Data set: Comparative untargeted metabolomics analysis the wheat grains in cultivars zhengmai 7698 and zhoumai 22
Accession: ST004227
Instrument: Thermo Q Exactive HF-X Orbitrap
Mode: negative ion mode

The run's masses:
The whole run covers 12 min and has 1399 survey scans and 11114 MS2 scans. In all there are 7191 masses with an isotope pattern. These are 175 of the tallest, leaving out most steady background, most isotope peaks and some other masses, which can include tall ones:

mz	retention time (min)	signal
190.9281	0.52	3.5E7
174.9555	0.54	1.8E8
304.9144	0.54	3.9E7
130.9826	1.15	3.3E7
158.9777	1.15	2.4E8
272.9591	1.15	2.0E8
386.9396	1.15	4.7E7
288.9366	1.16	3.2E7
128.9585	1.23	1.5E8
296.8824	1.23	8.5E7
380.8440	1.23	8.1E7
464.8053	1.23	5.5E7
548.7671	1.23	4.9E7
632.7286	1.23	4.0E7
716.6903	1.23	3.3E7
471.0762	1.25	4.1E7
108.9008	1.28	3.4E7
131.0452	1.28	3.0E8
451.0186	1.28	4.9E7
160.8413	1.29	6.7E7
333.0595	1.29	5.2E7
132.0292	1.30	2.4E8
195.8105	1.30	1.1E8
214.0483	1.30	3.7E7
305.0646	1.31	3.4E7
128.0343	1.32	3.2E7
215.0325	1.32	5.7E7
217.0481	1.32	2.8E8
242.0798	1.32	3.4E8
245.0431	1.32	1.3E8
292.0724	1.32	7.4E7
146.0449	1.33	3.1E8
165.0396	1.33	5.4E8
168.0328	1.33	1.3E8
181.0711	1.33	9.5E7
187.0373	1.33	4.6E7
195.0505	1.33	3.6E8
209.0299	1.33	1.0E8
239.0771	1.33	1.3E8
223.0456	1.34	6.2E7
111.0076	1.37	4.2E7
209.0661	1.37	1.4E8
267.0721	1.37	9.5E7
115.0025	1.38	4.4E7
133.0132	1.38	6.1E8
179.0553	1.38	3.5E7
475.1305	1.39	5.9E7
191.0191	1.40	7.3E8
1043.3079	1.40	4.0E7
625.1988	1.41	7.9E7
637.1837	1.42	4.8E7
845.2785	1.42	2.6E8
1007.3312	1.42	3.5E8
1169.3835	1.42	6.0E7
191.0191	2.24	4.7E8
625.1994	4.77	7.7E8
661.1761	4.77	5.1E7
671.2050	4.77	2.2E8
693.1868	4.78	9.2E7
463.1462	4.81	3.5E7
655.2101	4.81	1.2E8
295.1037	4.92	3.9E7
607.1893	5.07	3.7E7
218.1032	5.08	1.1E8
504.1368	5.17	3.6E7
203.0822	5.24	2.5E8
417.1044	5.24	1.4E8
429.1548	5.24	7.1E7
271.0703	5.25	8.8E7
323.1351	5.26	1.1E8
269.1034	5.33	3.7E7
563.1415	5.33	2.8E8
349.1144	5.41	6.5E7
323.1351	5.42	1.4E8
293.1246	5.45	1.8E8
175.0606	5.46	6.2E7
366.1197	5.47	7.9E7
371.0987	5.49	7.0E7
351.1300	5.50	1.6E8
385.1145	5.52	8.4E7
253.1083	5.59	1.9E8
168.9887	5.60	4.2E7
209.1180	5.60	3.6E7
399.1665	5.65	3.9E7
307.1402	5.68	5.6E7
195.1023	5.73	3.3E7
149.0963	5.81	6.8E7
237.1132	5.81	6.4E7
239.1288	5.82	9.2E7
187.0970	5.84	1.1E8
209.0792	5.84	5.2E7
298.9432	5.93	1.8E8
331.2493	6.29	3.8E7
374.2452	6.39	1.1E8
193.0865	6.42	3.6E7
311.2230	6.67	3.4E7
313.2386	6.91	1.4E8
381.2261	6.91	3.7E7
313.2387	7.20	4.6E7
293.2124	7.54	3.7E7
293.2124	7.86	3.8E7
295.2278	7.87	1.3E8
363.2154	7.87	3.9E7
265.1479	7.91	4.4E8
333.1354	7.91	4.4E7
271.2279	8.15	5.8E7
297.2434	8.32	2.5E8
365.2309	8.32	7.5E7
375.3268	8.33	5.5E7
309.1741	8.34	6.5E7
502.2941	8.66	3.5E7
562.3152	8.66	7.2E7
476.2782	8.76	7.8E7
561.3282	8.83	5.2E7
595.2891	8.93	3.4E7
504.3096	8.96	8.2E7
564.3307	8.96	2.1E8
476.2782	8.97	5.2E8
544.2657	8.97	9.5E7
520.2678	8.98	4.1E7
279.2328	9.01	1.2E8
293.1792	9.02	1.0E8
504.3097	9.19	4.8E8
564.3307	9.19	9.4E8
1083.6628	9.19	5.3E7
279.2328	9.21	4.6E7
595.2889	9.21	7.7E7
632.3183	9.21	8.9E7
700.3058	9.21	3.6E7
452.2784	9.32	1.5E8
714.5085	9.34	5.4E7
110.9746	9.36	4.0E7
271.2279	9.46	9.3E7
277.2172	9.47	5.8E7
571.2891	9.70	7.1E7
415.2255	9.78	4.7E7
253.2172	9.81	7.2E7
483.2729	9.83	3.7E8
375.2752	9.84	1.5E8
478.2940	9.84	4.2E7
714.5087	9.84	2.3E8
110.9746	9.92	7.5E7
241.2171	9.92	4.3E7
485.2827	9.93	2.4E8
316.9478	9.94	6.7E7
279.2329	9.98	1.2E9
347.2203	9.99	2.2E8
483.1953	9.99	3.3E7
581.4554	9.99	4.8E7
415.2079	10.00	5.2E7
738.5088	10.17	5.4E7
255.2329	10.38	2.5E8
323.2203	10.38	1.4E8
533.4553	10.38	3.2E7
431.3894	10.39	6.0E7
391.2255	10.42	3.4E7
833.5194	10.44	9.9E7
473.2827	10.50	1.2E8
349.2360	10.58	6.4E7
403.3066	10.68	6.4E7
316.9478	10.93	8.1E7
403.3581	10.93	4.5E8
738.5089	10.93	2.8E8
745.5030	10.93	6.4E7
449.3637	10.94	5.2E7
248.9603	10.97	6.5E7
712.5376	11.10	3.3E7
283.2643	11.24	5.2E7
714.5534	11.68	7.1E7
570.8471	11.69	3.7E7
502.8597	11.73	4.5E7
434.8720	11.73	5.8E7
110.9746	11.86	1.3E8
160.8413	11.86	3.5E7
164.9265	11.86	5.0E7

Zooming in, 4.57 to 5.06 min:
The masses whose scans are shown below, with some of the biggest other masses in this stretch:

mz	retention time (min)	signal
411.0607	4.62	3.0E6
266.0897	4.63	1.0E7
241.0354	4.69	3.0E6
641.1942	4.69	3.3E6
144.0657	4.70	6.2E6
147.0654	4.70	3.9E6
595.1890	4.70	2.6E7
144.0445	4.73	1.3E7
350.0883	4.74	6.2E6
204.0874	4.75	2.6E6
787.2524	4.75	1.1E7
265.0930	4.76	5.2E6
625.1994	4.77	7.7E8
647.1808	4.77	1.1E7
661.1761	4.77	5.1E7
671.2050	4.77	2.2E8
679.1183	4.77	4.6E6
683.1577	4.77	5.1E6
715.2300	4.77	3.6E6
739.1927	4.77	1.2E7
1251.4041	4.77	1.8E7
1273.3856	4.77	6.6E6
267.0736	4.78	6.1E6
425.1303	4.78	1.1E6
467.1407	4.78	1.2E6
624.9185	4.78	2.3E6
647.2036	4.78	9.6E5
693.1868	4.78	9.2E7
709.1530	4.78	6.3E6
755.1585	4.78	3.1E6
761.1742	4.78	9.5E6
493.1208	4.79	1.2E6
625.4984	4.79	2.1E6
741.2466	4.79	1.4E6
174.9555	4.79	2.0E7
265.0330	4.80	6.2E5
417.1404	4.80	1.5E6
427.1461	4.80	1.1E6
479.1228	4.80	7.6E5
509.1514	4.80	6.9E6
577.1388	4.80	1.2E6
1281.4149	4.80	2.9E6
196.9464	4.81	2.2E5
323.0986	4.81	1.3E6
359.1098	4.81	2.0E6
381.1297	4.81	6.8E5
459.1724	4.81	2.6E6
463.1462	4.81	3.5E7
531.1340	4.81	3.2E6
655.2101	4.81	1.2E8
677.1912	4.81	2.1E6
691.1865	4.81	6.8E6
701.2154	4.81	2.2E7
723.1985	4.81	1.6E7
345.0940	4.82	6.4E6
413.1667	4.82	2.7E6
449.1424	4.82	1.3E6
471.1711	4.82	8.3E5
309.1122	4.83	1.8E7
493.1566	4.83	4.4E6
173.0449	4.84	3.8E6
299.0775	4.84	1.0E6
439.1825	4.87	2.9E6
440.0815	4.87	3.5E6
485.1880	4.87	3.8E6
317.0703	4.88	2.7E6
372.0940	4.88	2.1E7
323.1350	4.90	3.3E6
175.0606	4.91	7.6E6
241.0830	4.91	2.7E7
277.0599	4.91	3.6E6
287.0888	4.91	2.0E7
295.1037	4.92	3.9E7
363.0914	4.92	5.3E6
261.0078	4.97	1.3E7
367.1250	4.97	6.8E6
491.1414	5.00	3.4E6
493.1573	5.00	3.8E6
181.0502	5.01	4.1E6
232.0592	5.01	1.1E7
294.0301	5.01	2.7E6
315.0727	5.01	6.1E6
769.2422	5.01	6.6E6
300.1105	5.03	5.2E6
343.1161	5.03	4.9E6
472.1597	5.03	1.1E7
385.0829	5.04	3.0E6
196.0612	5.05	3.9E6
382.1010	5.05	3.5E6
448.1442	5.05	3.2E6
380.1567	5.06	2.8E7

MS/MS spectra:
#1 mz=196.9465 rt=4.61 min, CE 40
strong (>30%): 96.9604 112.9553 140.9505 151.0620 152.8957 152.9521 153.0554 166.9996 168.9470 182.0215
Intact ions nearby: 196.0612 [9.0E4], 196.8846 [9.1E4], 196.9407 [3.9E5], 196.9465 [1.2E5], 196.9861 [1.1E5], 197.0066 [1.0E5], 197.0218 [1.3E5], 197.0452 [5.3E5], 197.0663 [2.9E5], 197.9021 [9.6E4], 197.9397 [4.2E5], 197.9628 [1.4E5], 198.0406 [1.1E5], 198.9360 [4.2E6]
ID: Unknown. The spectrum may be mixed.

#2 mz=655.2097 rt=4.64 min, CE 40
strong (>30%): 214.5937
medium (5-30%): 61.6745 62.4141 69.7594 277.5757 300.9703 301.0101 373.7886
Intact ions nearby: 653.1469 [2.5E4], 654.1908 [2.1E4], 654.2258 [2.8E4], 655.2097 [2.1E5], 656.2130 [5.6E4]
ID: Ion formula probably C26H39O19-. This scan alone may not settle the call. Some main peaks are unassigned, so the spectrum may be mixed.

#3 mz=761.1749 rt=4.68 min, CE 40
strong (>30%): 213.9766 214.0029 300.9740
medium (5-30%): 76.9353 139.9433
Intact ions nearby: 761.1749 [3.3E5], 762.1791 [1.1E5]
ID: Ion formula probably C29H36F3O20-. This ion alone may not settle the call. (p = 0.75)

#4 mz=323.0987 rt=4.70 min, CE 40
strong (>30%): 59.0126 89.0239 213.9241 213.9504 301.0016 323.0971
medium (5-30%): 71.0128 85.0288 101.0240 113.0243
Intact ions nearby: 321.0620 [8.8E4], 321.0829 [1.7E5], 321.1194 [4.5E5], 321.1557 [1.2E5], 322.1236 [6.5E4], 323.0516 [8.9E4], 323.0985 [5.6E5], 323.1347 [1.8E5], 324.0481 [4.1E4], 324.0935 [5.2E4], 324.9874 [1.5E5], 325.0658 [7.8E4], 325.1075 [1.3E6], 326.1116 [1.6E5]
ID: Ion formula probably C12H19O10-. Some main peaks are unassigned, so the spectrum may be mixed.

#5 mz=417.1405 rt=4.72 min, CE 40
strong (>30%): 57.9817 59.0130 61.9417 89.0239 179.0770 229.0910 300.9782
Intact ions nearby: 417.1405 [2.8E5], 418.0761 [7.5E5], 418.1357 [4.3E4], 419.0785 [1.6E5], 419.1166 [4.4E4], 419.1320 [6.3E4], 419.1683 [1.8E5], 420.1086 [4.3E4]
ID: Ion formula probably C18H25O11-.

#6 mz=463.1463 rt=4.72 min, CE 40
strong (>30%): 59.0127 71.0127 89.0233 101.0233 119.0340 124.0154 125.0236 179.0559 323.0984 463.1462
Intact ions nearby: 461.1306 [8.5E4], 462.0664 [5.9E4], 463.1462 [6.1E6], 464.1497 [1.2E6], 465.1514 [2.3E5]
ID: Elutes with scan 5, and the two masses fit one molecule, C18H26O11, as [M-H]- there and [M+HCOO]- here. The ion is then C19H27O13-.
Annotated peaks:
  463.1462 C19H27O13- (precursor)
  125.0236 C6H5O3-
  124.0154 C6H4O3-•
  119.0340 C4H7O4-
  101.0233 C4H5O3-
  89.0233 C3H5O3-
  71.0127 C3H3O2-
  59.0127 C2H3O2-

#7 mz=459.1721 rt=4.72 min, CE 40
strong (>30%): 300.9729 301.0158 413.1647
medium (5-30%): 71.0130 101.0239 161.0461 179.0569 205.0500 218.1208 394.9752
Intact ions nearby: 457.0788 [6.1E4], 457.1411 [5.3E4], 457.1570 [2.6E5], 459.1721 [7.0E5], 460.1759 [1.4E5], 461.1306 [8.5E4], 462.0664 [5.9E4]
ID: Ion formula probably C17H31O14-. (p = 0.60).
Annotated peaks:
  413.1647 C16H29O12- (loss of CH2O2)
  205.0500 C11H9O4-
  101.0239 C4H5O3-
  71.0130 C3H3O2-

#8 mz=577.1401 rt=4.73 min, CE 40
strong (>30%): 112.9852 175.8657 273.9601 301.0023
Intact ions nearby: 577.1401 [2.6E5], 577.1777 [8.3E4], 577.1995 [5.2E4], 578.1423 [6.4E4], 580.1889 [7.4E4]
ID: Comes out with scan 6, and together they fit one molecule, C19H28O13, as [M-H]- there and [M+CF3COO]- here. So this ion is probably C21H28F3O15-.
Annotated peaks:
  112.9852 C2F3O2-

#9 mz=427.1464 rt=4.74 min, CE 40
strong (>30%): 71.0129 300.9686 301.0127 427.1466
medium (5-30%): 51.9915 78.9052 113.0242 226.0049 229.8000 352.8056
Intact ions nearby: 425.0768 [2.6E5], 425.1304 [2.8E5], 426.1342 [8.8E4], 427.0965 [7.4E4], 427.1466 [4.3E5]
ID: Unknown.

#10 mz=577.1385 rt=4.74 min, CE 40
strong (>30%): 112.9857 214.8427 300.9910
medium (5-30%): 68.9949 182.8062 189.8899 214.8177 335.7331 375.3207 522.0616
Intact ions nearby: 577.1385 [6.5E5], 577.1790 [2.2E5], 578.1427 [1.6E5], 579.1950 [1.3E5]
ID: Comes out with scan 6, and together they fit one molecule, C19H28O13, as [M-H]- there and [M+CF3COO]- here. That would make the ion C21H28F3O15-.

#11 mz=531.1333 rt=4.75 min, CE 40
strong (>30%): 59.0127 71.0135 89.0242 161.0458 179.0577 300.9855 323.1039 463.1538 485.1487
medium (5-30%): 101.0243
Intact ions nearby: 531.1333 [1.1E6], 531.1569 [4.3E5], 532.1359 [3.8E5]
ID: Comes out with scan 6, and the two masses fit one molecule, C19H28O13, as [M-H]- there and [M-H+HCOONa]- here. From this scan alone: Composition C20H26F3O13-; not identified further. This ion alone may not settle the call.

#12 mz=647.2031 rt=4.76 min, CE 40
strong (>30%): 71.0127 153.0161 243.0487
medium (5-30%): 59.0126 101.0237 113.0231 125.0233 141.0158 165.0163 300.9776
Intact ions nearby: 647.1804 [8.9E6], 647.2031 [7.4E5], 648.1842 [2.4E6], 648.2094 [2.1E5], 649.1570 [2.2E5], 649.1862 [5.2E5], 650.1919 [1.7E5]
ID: Ion formula probably C24H39O20-. (p = 0.67) The spectrum may be mixed.
Annotated peaks:
  243.0487 C10H11O7-
  125.0233 C6H5O3-
  113.0231 C5H5O3-
  101.0237 C4H5O3-
  71.0127 C3H3O2-
  59.0126 C2H3O2-

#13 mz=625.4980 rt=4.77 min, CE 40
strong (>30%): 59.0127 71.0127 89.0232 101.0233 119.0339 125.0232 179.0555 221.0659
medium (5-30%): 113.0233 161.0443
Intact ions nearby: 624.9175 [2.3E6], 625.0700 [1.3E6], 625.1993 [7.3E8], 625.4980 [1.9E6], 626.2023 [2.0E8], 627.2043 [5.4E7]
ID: No confident match or formula. The spectrum may be mixed.

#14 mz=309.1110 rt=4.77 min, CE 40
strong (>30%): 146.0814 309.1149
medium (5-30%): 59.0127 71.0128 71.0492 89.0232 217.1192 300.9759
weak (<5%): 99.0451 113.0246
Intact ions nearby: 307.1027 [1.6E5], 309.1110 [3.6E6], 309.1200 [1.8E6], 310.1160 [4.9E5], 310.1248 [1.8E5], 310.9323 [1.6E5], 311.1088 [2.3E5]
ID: No confident match or formula.

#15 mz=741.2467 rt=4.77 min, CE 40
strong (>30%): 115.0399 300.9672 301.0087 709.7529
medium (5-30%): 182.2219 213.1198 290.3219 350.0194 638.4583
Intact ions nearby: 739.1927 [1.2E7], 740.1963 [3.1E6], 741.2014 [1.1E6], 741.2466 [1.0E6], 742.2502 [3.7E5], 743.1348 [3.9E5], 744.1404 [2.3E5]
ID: Ion formula probably C30H45O21-. This ion alone may not settle the call. Some main peaks are unassigned, so the spectrum may be mixed. The spectrum may be mixed.

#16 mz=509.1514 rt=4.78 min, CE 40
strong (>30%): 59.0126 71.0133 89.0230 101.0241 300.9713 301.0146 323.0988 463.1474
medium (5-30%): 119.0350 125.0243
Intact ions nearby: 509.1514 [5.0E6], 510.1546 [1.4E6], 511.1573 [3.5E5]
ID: Comes out with scan 6, and the two masses fit one molecule, C19H28O13, as [M-H]- there and [M+HCOO]- here. That would make the ion C20H29O15-.

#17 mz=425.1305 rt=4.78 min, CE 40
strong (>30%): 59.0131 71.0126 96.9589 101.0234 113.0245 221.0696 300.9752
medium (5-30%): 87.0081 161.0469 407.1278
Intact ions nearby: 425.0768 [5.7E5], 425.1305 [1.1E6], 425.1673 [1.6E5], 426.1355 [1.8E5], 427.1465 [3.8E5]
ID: Ion formula probably C16H25O13-. This ion alone may not settle the call.

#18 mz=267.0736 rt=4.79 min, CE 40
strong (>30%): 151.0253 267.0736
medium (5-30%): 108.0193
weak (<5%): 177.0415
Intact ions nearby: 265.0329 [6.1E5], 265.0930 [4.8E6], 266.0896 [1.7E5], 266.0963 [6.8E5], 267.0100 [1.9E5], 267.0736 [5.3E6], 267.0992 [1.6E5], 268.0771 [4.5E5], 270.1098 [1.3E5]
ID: Composition C10H11N4O5-; not identified further. (p = 1.00). Likely class: Purine nucleosides.
Annotated peaks:
  267.0736 C10H11N4O5- (precursor)
  151.0253 C5H3N4O2- (loss of C5H8O3)
  108.0193 C4H2N3O- (loss of C6H9NO4)

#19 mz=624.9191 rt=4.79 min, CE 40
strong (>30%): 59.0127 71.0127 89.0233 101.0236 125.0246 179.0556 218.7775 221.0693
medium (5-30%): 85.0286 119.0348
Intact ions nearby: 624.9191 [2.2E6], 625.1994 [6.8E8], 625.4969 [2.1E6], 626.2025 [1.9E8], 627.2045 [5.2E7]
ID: Unassigned. The spectrum may be mixed.

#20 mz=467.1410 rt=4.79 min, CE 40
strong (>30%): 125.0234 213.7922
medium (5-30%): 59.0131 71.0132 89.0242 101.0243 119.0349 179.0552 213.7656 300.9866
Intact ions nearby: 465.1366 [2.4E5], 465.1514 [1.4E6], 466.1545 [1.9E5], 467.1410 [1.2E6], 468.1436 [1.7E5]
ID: Likely formula C18H28O14 ([M-H]-, ion C18H27O14-). (p = 0.83).
Annotated peaks:
  179.0552 C6H11O6-
  125.0234 C6H5O3-
  119.0349 C4H7O4-
  101.0243 C4H5O3-
  89.0242 C3H5O3-
  71.0132 C3H3O2-
  59.0131 C2H3O2-

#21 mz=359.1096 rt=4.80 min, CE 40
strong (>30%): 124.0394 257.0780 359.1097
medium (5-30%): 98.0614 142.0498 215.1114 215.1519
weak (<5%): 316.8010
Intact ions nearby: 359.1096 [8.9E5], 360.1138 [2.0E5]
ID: Ion formula probably C13H24ClO9-. This ion alone may not settle the call.

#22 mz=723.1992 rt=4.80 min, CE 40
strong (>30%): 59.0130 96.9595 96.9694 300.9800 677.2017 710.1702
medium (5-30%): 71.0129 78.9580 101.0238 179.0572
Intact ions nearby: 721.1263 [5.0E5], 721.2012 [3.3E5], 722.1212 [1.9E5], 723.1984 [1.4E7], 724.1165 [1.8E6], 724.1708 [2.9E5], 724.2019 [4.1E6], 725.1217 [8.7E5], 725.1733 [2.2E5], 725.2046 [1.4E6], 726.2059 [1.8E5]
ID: Comes out with scan 2, and together they fit one molecule, C26H40O19, as [M-H]- there and [M-H+HCOONa]- here. So this ion is probably C27H40NaO21-.

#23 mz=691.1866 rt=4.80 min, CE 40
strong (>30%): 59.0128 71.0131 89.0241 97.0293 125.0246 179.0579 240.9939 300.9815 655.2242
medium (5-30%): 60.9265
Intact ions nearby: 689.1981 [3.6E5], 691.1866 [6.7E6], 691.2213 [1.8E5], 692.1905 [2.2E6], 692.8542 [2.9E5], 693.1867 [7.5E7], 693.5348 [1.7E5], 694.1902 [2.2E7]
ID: Appears at about the same time as scan 2, and together they fit one molecule, C26H40O19, as [M-H]- there and [M+Cl]- here. The ion is then C26H40ClO19-.

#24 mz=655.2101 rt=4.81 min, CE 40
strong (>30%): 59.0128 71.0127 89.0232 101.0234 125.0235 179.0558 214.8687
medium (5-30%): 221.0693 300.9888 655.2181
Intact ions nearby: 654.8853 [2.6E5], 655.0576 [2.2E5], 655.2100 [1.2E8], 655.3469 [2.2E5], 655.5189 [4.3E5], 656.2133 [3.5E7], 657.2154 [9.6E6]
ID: Ion formula probably C26H39O19-. (p = 0.83).
Annotated peaks:
  125.0235 C6H5O3-
  101.0234 C4H5O3-
  89.0232 C3H5O3-
  71.0127 C3H3O2-
  59.0128 C2H3O2-

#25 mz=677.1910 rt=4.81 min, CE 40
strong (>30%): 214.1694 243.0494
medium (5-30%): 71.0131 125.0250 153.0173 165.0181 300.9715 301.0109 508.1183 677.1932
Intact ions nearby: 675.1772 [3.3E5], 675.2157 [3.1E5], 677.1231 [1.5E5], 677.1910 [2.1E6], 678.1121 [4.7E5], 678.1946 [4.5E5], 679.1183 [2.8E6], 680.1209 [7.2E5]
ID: Elutes with scan 2, and the two masses fit one molecule, C26H40O19, as [M-H]- there and [M+Na-2H]- here. That would make the ion C26H38NaO19-.
Annotated peaks:
  677.1932 C26H38NaO19- (precursor)
  243.0494 C10H11O7-
  165.0181 C8H5O4-
  153.0173 C7H5O4-
  71.0131 C3H3O2-

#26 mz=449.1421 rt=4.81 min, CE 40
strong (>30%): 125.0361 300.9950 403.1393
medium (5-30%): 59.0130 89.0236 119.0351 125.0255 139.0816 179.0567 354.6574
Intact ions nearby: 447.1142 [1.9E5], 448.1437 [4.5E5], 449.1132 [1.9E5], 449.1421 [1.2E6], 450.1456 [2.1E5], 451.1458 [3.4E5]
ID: Elutes with scan 7, and together they fit one molecule, C16H30O12, as [M+HCOO]- there and [M+Cl]- here. The ion is then C16H30ClO12-.

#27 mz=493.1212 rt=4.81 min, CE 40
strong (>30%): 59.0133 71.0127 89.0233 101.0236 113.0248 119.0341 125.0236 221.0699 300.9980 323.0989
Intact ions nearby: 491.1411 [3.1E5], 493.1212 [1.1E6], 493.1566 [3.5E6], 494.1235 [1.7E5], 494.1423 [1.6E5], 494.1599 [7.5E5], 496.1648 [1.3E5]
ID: Unknown. The spectrum may be mixed.

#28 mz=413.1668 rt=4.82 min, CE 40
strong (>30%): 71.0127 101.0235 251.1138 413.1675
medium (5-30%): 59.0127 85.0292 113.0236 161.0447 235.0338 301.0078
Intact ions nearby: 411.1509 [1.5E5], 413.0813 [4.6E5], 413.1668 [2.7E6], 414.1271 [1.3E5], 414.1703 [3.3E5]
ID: Elutes with scan 7, and together they fit one molecule, C16H30O12, as [M+HCOO]- there and [M-H]- here. From this scan alone: Formula candidates: C17H25N4O8-, score 0.08.

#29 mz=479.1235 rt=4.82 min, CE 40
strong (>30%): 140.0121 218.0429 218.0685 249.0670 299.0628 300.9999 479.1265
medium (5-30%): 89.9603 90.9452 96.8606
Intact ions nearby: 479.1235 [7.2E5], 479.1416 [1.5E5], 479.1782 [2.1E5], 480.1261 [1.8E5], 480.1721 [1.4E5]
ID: Ion formula probably C17H28NaO12S-. This ion alone may not settle the call.

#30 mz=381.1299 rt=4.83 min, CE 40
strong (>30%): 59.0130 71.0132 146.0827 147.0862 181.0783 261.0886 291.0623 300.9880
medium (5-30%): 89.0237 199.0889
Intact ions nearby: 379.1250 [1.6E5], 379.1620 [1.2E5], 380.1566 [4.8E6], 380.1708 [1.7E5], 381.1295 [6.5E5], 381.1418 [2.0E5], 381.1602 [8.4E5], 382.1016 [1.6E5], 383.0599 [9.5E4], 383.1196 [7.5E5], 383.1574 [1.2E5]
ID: No confident match or formula. The spectrum may be mixed.

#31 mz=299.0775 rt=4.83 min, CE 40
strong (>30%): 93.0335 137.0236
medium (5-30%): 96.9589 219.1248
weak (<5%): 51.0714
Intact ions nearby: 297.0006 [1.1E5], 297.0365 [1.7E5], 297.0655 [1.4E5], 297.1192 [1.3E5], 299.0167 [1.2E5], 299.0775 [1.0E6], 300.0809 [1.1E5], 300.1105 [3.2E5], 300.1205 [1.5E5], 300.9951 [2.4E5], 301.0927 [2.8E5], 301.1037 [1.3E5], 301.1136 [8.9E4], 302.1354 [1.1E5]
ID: Likely formula C13H16O8 ([M-H]-, ion C13H15O8-). (p = 0.77).
Annotated peaks:
  137.0236 C7H5O3- (loss of C6H10O5)
  93.0335 C6H5O-

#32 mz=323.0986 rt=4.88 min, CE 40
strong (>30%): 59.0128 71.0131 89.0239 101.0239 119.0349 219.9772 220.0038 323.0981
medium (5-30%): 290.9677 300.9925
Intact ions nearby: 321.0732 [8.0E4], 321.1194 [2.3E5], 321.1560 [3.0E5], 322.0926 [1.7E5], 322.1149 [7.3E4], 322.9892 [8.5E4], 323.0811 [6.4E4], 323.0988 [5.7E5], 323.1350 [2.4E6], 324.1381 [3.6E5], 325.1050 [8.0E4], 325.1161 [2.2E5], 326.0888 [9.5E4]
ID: No confident match or formula. The spectrum may be mixed.

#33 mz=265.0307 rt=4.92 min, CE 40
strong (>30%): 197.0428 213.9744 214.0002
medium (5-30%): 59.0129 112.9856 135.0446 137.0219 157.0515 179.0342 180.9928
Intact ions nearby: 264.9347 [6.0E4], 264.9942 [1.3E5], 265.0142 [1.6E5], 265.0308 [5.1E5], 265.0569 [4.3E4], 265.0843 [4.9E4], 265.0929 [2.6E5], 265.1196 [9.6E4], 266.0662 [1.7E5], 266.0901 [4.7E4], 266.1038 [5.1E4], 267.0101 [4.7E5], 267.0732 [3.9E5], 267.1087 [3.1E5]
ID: Unassigned. The spectrum may be mixed.

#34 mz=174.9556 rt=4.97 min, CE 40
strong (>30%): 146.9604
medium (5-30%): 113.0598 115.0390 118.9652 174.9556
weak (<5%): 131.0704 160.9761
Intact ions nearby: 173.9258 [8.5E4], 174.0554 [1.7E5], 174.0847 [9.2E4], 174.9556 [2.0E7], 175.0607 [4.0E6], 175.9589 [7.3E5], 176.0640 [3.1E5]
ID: Neutral losses: CO to 146.9604.

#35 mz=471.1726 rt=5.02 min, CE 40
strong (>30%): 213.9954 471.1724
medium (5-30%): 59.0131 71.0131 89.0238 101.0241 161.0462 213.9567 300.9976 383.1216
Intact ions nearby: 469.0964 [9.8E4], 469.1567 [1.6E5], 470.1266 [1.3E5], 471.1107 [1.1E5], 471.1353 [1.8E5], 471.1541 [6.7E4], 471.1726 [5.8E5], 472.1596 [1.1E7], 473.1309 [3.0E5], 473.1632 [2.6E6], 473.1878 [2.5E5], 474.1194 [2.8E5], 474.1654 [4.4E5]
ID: Formula candidates: C22H32ClN2O5S-, score 0.11.

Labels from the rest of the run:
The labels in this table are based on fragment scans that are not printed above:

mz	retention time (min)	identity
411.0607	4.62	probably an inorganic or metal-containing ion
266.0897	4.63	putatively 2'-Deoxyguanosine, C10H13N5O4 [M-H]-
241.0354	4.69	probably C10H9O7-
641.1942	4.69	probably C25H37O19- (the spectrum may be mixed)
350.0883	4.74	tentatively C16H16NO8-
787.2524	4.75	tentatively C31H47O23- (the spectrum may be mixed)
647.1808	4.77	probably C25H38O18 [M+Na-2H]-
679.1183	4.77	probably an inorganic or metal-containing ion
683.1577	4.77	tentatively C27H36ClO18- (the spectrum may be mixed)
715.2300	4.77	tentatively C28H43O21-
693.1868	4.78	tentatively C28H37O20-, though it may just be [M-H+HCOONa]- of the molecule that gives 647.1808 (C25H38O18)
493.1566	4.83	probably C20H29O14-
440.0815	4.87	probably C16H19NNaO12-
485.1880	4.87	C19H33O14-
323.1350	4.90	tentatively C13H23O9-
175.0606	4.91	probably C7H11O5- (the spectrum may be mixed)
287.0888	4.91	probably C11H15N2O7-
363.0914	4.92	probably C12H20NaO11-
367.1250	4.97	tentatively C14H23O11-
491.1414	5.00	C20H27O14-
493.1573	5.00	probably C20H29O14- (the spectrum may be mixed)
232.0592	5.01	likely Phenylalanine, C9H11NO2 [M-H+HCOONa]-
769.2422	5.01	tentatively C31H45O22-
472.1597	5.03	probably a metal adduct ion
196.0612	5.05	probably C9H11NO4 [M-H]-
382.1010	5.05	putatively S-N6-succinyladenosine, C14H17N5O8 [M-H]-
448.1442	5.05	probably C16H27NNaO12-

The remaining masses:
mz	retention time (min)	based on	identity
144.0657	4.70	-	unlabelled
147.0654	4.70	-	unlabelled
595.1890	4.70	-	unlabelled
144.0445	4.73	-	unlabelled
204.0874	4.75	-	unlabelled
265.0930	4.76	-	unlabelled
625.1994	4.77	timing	probably [M-H]- of the molecule that gives 647.1808 (C25H38O18)
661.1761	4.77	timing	probably [M+Cl]- of the molecule that gives 647.1808 (C25H38O18)
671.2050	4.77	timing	probably [M+HCOO]- of the molecule that gives 647.1808 (C25H38O18)
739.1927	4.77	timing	probably [M+CF3COO]- of the molecule that gives 647.1808 (C25H38O18)
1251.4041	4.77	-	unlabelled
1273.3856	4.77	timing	probably [2M+Na-2H]- of the molecule that gives 647.1808 (C25H38O18)
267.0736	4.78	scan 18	C10H11N4O5-
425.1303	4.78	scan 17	tentatively C16H25O13-
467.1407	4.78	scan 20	probably C18H28O14 [M-H]-
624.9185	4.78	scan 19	unlabelled
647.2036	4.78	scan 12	tentatively C24H39O20- (the spectrum may be mixed)
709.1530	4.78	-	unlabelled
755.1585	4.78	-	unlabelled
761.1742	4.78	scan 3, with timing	probably [M+CF3COO]- of the molecule that gives 683.1577 (tentatively C27H36O18)
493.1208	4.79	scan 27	unlabelled
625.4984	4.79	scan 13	unlabelled
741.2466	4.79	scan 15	tentatively C30H45O21- (the spectrum may be mixed)
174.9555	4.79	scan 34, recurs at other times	unlabelled (perhaps background, or a peak's tail)
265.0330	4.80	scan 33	unlabelled
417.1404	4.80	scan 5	tentatively C18H25O11-
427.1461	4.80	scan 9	unlabelled
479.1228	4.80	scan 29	tentatively C17H28NaO12S-
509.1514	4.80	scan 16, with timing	probably [M+HCOO]- of the molecule that gives 463.1462 (C19H28O13)
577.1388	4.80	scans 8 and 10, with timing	probably [M+CF3COO]- of the molecule that gives 463.1462 (C19H28O13)
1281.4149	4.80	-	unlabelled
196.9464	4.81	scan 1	unlabelled
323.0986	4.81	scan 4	tentatively C12H19O10- (the spectrum may be mixed)
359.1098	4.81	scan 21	tentatively C13H24ClO9-
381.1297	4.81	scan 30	unlabelled
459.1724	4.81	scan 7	tentatively C17H31O14-, which with 413.1667 and 449.1424 fits [M+HCOO]- of C16H30O12
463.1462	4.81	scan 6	probably C19H28O13 [M-H]-
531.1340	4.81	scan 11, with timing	probably C20H26F3O13-, though it may just be [M-H+HCOONa]- of the molecule that gives 463.1462 (C19H28O13)
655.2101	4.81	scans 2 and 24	tentatively C26H39O19- (the spectrum may be mixed), which with 701.2154, 691.1865, 677.1912 and 723.1985 fits [M-H]- of C26H40O19
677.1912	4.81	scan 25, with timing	probably [M+Na-2H]- of the molecule that gives 655.2101 (tentatively C26H40O19)
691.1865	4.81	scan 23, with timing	probably [M+Cl]- of the molecule that gives 655.2101 (tentatively C26H40O19)
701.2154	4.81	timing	probably [M+HCOO]- of the molecule that gives 655.2101 (tentatively C26H40O19)
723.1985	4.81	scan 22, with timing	probably [M-H+HCOONa]- of the molecule that gives 655.2101 (tentatively C26H40O19)
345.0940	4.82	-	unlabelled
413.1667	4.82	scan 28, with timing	probably [M-H]- of the molecule that gives 459.1724 (tentatively C16H30O12)
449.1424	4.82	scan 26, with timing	probably [M+Cl]- of the molecule that gives 459.1724 (tentatively C16H30O12)
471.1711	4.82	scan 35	unlabelled
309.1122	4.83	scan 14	unlabelled
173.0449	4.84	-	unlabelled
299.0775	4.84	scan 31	probably C13H16O8 [M-H]-
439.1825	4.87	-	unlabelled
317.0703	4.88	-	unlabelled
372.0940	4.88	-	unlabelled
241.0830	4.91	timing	probably [M-H]- of the molecule that gives 287.0888 (C10H14N2O5)
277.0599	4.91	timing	probably [M+Cl]- of the molecule that gives 287.0888 (C10H14N2O5)
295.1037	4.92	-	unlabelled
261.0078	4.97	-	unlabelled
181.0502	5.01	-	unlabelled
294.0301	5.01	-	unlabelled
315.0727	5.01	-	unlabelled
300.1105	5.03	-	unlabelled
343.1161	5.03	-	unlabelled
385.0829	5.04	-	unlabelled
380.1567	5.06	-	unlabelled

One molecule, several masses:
- At 4.77 min, 6 masses probably come from one molecule, C25H38O18: 647.1808 [M+Na-2H]-, 625.1994 [M-H]-, 671.2050 [M+HCOO]-, 661.1761 [M+Cl]-, 739.1927 [M+CF3COO]- and 1273.3856 [2M+Na-2H]-.
- At 4.77 min, 2 masses probably come from one molecule, C27H36O18: 683.1577 [M+Cl]- and 761.1742 [M+CF3COO]-.
- At 4.81 min, 3 masses probably come from one molecule, C19H28O13: 463.1462 [M-H]-, 509.1514 [M+HCOO]- and 577.1388 [M+CF3COO]-.
- At 4.81 min, 5 masses probably come from one molecule, C26H40O19: 655.2101 [M-H]-, 701.2154 [M+HCOO]-, 691.1865 [M+Cl]-, 677.1912 [M+Na-2H]- and 723.1985 [M-H+HCOONa]-.
- At 4.81 min, 3 masses probably come from one molecule, C16H30O12: 459.1724 [M+HCOO]-, 413.1667 [M-H]- and 449.1424 [M+Cl]-.
- At 4.91 min, 3 masses probably come from one molecule, C10H14N2O5: 287.0888 [M+HCOO]-, 241.0830 [M-H]- and 277.0599 [M+Cl]-.